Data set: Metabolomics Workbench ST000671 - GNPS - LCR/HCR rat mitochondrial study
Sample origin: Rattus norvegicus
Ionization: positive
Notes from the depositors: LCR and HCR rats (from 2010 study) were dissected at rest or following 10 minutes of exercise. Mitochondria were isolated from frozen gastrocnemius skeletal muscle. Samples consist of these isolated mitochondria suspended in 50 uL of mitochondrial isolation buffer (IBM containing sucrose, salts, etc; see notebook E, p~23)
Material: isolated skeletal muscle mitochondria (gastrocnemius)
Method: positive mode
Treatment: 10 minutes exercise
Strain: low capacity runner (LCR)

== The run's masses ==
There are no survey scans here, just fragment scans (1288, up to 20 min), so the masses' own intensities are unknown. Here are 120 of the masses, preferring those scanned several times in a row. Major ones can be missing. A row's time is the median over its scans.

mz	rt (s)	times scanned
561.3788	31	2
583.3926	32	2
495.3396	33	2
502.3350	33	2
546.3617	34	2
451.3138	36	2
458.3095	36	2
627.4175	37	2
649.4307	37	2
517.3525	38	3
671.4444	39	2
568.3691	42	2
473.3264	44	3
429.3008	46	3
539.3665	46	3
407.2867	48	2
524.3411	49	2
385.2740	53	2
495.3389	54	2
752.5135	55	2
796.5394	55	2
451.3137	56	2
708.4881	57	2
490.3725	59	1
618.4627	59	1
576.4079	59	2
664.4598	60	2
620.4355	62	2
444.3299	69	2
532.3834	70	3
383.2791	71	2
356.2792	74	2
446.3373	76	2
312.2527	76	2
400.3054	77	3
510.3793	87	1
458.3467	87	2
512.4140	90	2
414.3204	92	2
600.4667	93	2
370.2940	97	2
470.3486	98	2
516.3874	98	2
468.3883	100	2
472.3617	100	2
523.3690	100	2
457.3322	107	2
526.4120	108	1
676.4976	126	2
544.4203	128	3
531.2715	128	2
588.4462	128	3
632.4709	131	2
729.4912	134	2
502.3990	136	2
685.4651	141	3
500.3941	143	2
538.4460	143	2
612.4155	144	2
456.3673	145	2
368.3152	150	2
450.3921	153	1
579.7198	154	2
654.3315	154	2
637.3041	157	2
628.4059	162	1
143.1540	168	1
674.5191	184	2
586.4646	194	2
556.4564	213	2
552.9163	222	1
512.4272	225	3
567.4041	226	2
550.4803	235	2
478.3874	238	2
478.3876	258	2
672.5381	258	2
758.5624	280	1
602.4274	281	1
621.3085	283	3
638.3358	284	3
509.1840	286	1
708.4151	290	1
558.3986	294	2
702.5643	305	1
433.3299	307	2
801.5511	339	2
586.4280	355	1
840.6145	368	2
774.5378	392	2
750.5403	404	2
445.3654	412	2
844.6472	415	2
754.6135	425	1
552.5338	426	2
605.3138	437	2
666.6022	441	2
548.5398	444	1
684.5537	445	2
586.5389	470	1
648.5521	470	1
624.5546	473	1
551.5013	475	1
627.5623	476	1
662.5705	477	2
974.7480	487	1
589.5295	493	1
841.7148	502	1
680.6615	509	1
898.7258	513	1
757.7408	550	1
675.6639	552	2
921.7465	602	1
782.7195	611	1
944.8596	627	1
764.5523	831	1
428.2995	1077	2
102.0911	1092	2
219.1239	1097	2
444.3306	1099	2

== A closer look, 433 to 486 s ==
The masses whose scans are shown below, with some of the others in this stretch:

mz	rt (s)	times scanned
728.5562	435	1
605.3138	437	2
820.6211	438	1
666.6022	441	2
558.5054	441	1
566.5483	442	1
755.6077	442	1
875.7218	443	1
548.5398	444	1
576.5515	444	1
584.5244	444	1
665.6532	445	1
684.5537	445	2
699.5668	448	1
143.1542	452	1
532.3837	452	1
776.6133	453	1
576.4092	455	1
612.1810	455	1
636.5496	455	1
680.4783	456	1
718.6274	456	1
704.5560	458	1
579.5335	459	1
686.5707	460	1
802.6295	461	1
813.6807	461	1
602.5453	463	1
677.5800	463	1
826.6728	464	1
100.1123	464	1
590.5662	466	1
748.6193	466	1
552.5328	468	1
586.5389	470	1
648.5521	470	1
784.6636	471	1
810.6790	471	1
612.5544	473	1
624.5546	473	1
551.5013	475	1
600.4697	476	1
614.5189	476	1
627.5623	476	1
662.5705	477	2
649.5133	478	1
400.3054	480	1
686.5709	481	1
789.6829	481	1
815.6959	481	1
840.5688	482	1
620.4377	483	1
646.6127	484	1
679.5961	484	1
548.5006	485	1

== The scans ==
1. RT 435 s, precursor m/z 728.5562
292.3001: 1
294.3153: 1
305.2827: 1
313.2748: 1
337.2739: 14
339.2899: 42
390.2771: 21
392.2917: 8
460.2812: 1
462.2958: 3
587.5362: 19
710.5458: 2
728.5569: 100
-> C41H79NO7P+; most likely C41H78NO7P as [M+H]+. No structure assigned. Class: Glycerophospholipids.
Assigned peaks: 728.5569 C41H79NO7P+ precursor; 710.5458 C41H77NO6P+ loss of H2O; 587.5362 C39H71O3+; 462.2958 C23H45NO6P+; 392.2917 C20H43NO4P+; 339.2899 C21H39O3+; 337.2739 C21H37O3+

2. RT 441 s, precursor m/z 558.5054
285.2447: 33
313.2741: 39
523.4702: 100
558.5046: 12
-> Ion formula C33H68NO5+; adduct and structure open. Class: Glycerolipids.
Assigned peaks: 558.5046 C33H68NO5+ precursor; 523.4702 C33H63O4+ loss of H2O + NH3; 313.2741 C19H37O3+; 285.2447 C20H31N+•

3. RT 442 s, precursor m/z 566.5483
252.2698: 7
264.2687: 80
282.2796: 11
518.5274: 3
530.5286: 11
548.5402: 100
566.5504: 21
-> The fragments point to ceramide: Cer 18:1;O2/18:0, C36H71NO3, [M+H]+.
Assigned peaks: 566.5504 C36H72NO3+ precursor; 548.5402 C36H70NO2+ loss of H2O; 530.5286 C36H68NO+ loss of 2 H2O; 282.2796 C18H36NO+; 264.2687 C18H34N+; 252.2698 C17H34N+

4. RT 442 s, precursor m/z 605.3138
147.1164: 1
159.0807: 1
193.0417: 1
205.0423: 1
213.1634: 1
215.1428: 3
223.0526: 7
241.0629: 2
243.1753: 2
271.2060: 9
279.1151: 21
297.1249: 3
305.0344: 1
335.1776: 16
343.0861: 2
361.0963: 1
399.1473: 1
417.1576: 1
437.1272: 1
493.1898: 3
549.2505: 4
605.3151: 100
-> Formula C33H50O6P2, ion [M+H]+. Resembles Bis (2,4-di-tert-butylphenyl) pentaerythritol diphosphite (c1cc(OP2OCC3(COP(Oc4ccc(C(C)(C)C)cc4C(C)(C)C)OC3)CO2)c(C(C)(C)C)cc1C(C)(C)C) but not peak for peak; possibly an isomer.
Assigned peaks: 605.3151 C33H51O6P2+ precursor; 335.1776 C19H28O3P+; 271.2060 C19H27O+; 243.1753 C17H23O+; 223.0526 C11H12O3P+; 215.1428 C15H19O+; 213.1634 C16H21+; 159.0807 C11H11O+

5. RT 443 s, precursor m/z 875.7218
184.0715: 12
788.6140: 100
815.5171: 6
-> A weak lead: PC 41:1, C49H96NO8P, [M+NH4]+.
Assigned peaks: 788.6140 C44H87NO8P+ loss of C5H13N

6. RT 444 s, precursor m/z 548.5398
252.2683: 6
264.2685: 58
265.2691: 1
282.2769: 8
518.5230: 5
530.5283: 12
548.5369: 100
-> Appears at about the same time as scan 3, and together they fit one molecule, C36H71NO3, as [M+H]+ there and [M+H-H2O]+ here. The ion is then C36H70NO2+.
Assigned peaks: 548.5369 C36H70NO2+ precursor; 530.5283 C36H68NO+ loss of H2O; 264.2685 C18H34N+; 252.2683 C17H34N+

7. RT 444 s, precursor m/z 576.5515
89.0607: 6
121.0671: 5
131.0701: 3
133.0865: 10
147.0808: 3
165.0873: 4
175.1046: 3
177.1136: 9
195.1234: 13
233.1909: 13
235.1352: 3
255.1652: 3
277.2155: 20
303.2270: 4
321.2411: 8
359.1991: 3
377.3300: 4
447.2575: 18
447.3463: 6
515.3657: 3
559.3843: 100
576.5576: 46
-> Fragments with one fitting formula: 133.0865 C6H13O3+, 89.0607 C4H9O2+. Formula: undetermined. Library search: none.

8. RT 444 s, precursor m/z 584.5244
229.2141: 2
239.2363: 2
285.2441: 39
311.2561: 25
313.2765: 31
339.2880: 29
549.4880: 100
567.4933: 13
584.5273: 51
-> Ion formula C35H70NO5+; adduct and structure open. Class: Glycerolipids.
Assigned peaks: 584.5273 C35H70NO5+ precursor; 549.4880 C35H65O4+ loss of H2O + NH3; 339.2880 C21H39O3+; 313.2765 C22H35N+•; 285.2441 C17H33O3+

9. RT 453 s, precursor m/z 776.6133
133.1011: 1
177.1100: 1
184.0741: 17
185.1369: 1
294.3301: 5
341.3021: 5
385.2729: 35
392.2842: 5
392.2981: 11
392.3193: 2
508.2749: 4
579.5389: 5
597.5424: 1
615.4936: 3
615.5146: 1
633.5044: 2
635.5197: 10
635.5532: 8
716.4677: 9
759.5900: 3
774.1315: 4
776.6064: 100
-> Level 3: PC 35:0 | C43H86NO8P | [M+H]+.
Assigned peaks: 759.5900 C43H84O8P+ loss of NH3; 635.5532 C40H76O3P+; 579.5389 C40H69NO+•; 184.0741 C5H15NO4P+

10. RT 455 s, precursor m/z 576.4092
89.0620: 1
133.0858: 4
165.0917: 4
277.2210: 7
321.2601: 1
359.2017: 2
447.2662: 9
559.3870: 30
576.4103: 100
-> C30H58NO9+; most likely C30H54O9 as [M+NH4]+. No structure assigned. Class: Benzene and substituted derivatives.
Assigned peaks: 576.4103 C30H58NO9+ precursor; 559.3870 C30H55O9+ loss of NH3; 165.0917 C10H13O2+; 133.0858 C6H13O3+
Possible structures for C30H54O9 [M+NH4]+ (probability): Anapoe-X-114, CC(C)(C)CC(C)(C)c1ccc(OCCOCCOCCOCCOCCOCCOCCOCCO)cc1, p=56%; CCCCCCCCc1ccc(OCCOCCOCCOCCOCCOCCOCCOCCO)cc1, p=5%; other, p=39%

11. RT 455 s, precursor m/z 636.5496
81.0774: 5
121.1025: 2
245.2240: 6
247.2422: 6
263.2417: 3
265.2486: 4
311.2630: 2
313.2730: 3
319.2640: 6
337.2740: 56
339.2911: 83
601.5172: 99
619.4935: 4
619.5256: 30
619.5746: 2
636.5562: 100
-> C39H74NO5+; most likely C39H70O5 as [M+NH4]+. No structure assigned. Class: Glycerolipids.
Assigned peaks: 636.5562 C39H74NO5+ precursor; 601.5172 C39H69O4+ loss of H2O + NH3; 339.2911 C21H39O3+; 337.2740 C21H37O3+; 319.2640 C21H35O2+; 247.2422 C18H31+

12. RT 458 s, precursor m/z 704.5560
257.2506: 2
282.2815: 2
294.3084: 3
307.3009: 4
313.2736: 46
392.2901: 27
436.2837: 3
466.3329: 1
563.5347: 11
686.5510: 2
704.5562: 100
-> Lipid PE O-34:1 (C39H78NO7P, [M+H]+); chains and positions are not fixed.
Assigned peaks: 704.5562 C39H79NO7P+ precursor; 686.5510 C39H77NO6P+ loss of H2O; 436.2837 C21H43NO6P+; 392.2901 C20H43NO4P+; 313.2736 C19H37O3+; 307.3009 C21H39O+

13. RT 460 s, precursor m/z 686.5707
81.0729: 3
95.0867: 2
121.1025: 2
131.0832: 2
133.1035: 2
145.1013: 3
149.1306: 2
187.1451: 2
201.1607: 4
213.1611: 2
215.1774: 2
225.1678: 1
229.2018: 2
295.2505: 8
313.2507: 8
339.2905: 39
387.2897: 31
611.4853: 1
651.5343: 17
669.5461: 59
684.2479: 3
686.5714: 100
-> The fragments point to diacylglycerol: DG 18:1_22:5, C43H72O5, [M+NH4]+. Double-bond positions are not determined.
Assigned peaks: 686.5714 C43H76NO5+ precursor; 669.5461 C43H73O5+ loss of NH3; 651.5343 C43H71O4+ loss of H2O + NH3; 387.2897 C25H39O3+; 339.2905 C21H39O3+; 313.2507 C22H33O+; 145.1013 C11H13+

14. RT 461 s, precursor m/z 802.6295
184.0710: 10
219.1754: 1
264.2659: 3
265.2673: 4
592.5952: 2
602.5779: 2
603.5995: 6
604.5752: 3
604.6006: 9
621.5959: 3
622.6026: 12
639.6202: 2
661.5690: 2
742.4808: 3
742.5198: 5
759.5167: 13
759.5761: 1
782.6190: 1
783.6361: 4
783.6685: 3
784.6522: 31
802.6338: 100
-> Ion formula probably C45H89NO8P+. This scan alone may not settle the call.

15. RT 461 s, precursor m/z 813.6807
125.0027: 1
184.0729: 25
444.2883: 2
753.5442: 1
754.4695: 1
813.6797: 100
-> Lipid: SM 42:2;O2 (C47H93N2O6P, [M+H]+). Sum composition; the individual chains are not resolved.
Assigned peaks: 813.6797 C47H94N2O6P+ precursor; 184.0729 C5H15NO4P+

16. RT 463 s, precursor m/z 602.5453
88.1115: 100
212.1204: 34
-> A weak lead: Cer 37:1;O2, C37H73NO3, [M+Na]+. This ion alone may not settle the call.
Assigned peaks: 88.1115 C5H14N+

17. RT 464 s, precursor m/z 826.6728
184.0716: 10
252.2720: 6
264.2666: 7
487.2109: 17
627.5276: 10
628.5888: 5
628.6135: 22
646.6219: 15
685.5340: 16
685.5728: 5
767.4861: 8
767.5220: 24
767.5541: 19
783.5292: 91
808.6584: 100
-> Ion formula probably C48H92NO9+.

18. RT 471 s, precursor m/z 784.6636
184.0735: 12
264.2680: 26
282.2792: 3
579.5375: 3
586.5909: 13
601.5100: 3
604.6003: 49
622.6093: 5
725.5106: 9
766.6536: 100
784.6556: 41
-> Ion formula C46H90NO8+; adduct and structure open. Class: Sphingolipids.
Assigned peaks: 766.6536 C46H88NO7+ loss of H2O; 604.6003 C40H78NO2+; 586.5909 C40H76NO+; 264.2680 C18H34N+

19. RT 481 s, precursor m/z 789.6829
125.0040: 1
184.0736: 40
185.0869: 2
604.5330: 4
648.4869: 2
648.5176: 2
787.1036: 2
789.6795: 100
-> SM 40:0;O2, C45H93N2O6P, [M+H]+; sphingomyelin by its class-specific fragments. Only the total of carbons and double bonds is known.
Assigned peaks: 789.6795 C45H94N2O6P+ precursor; 184.0736 C5H15NO4P+

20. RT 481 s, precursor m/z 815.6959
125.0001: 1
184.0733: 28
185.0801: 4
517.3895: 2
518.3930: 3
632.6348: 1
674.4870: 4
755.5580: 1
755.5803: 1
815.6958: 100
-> SM 42:1;O2, C47H95N2O6P, [M+H]+; sphingomyelin by its class-specific fragments.
Assigned peaks: 815.6958 C47H96N2O6P+ precursor; 632.6348 C42H82NO2+; 184.0733 C5H15NO4P+

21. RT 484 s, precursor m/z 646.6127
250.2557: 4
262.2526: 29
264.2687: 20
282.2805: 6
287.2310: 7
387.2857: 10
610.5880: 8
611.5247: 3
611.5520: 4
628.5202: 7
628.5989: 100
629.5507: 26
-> C42H80NO3+; most likely C42H79NO3 as [M+H]+. No structure assigned. This scan alone may not settle the call.
Assigned peaks: 628.5989 C42H78NO2+ loss of H2O; 282.2805 C18H36NO+; 264.2687 C18H34N+; 262.2526 C18H32N+

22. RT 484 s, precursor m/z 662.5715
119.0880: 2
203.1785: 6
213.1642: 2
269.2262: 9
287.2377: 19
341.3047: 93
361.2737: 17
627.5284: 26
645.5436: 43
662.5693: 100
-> Ion formula probably C41H76NO5+.
Assigned peaks: 662.5693 C41H76NO5+ precursor; 645.5436 C41H73O5+ loss of NH3; 361.2737 C23H37O3+; 341.3047 C21H41O3+; 287.2377 C20H31O+; 269.2262 C20H29+; 203.1785 C15H23+

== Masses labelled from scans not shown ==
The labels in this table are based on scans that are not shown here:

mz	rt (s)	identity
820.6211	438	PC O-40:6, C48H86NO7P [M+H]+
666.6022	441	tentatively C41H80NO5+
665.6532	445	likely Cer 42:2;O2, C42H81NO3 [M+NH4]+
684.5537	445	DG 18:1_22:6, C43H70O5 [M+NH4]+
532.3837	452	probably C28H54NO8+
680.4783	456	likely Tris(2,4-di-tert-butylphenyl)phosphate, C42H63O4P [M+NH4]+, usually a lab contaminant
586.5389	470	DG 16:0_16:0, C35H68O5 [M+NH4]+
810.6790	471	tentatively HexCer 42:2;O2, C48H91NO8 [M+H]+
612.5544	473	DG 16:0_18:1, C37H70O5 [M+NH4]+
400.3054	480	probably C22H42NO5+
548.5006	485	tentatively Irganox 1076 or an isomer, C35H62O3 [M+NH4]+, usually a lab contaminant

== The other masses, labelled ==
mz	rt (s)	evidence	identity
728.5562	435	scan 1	probably C41H78NO7P [M+H]+
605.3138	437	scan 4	tentatively Bis (2,4-di-tert-butylphenyl) pentaerythritol diphosphite or an isomer, C33H50O6P2 [M+H]+, usually a lab contaminant
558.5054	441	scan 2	C33H68NO5+
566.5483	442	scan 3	Cer 18:1;O2/18:0, C36H71NO3 [M+H]+
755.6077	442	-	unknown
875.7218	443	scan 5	tentatively PC 41:1, C49H96NO8P [M+NH4]+
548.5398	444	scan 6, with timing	probably [M+H-H2O]+ of the molecule that gives 566.5483 (Cer 18:1;O2/18:0)
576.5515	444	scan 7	unknown
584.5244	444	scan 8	C35H70NO5+
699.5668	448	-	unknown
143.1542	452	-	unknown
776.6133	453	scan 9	PC 35:0, C43H86NO8P [M+H]+
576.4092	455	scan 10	probably C30H54O9 [M+NH4]+
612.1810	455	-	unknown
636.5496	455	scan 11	probably C39H70O5 [M+NH4]+
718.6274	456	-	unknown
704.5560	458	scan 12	PE O-34:1, C39H78NO7P [M+H]+
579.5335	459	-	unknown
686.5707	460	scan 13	DG 18:1_22:5, C43H72O5 [M+NH4]+
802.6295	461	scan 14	tentatively C45H89NO8P+
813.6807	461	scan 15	SM 42:2;O2, C47H93N2O6P [M+H]+
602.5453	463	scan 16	tentatively Cer 37:1;O2, C37H73NO3 [M+Na]+
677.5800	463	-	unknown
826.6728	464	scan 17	tentatively C48H92NO9+
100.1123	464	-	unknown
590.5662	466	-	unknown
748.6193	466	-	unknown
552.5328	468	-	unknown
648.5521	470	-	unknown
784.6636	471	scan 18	C46H90NO8+
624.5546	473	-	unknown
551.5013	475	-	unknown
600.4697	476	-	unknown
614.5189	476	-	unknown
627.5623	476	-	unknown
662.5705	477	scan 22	tentatively C41H76NO5+
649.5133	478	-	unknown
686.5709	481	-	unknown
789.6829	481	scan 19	SM 40:0;O2, C45H93N2O6P [M+H]+
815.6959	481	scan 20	SM 42:1;O2, C47H95N2O6P [M+H]+
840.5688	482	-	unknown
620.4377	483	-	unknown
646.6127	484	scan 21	probably C42H79NO3 [M+H]+
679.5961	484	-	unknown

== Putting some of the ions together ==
- At 442 s, 2 masses probably come from one molecule, Cer 18:1;O2/18:0 (C36H71NO3): 566.5483 [M+H]+ and 548.5398 [M+H-H2O]+.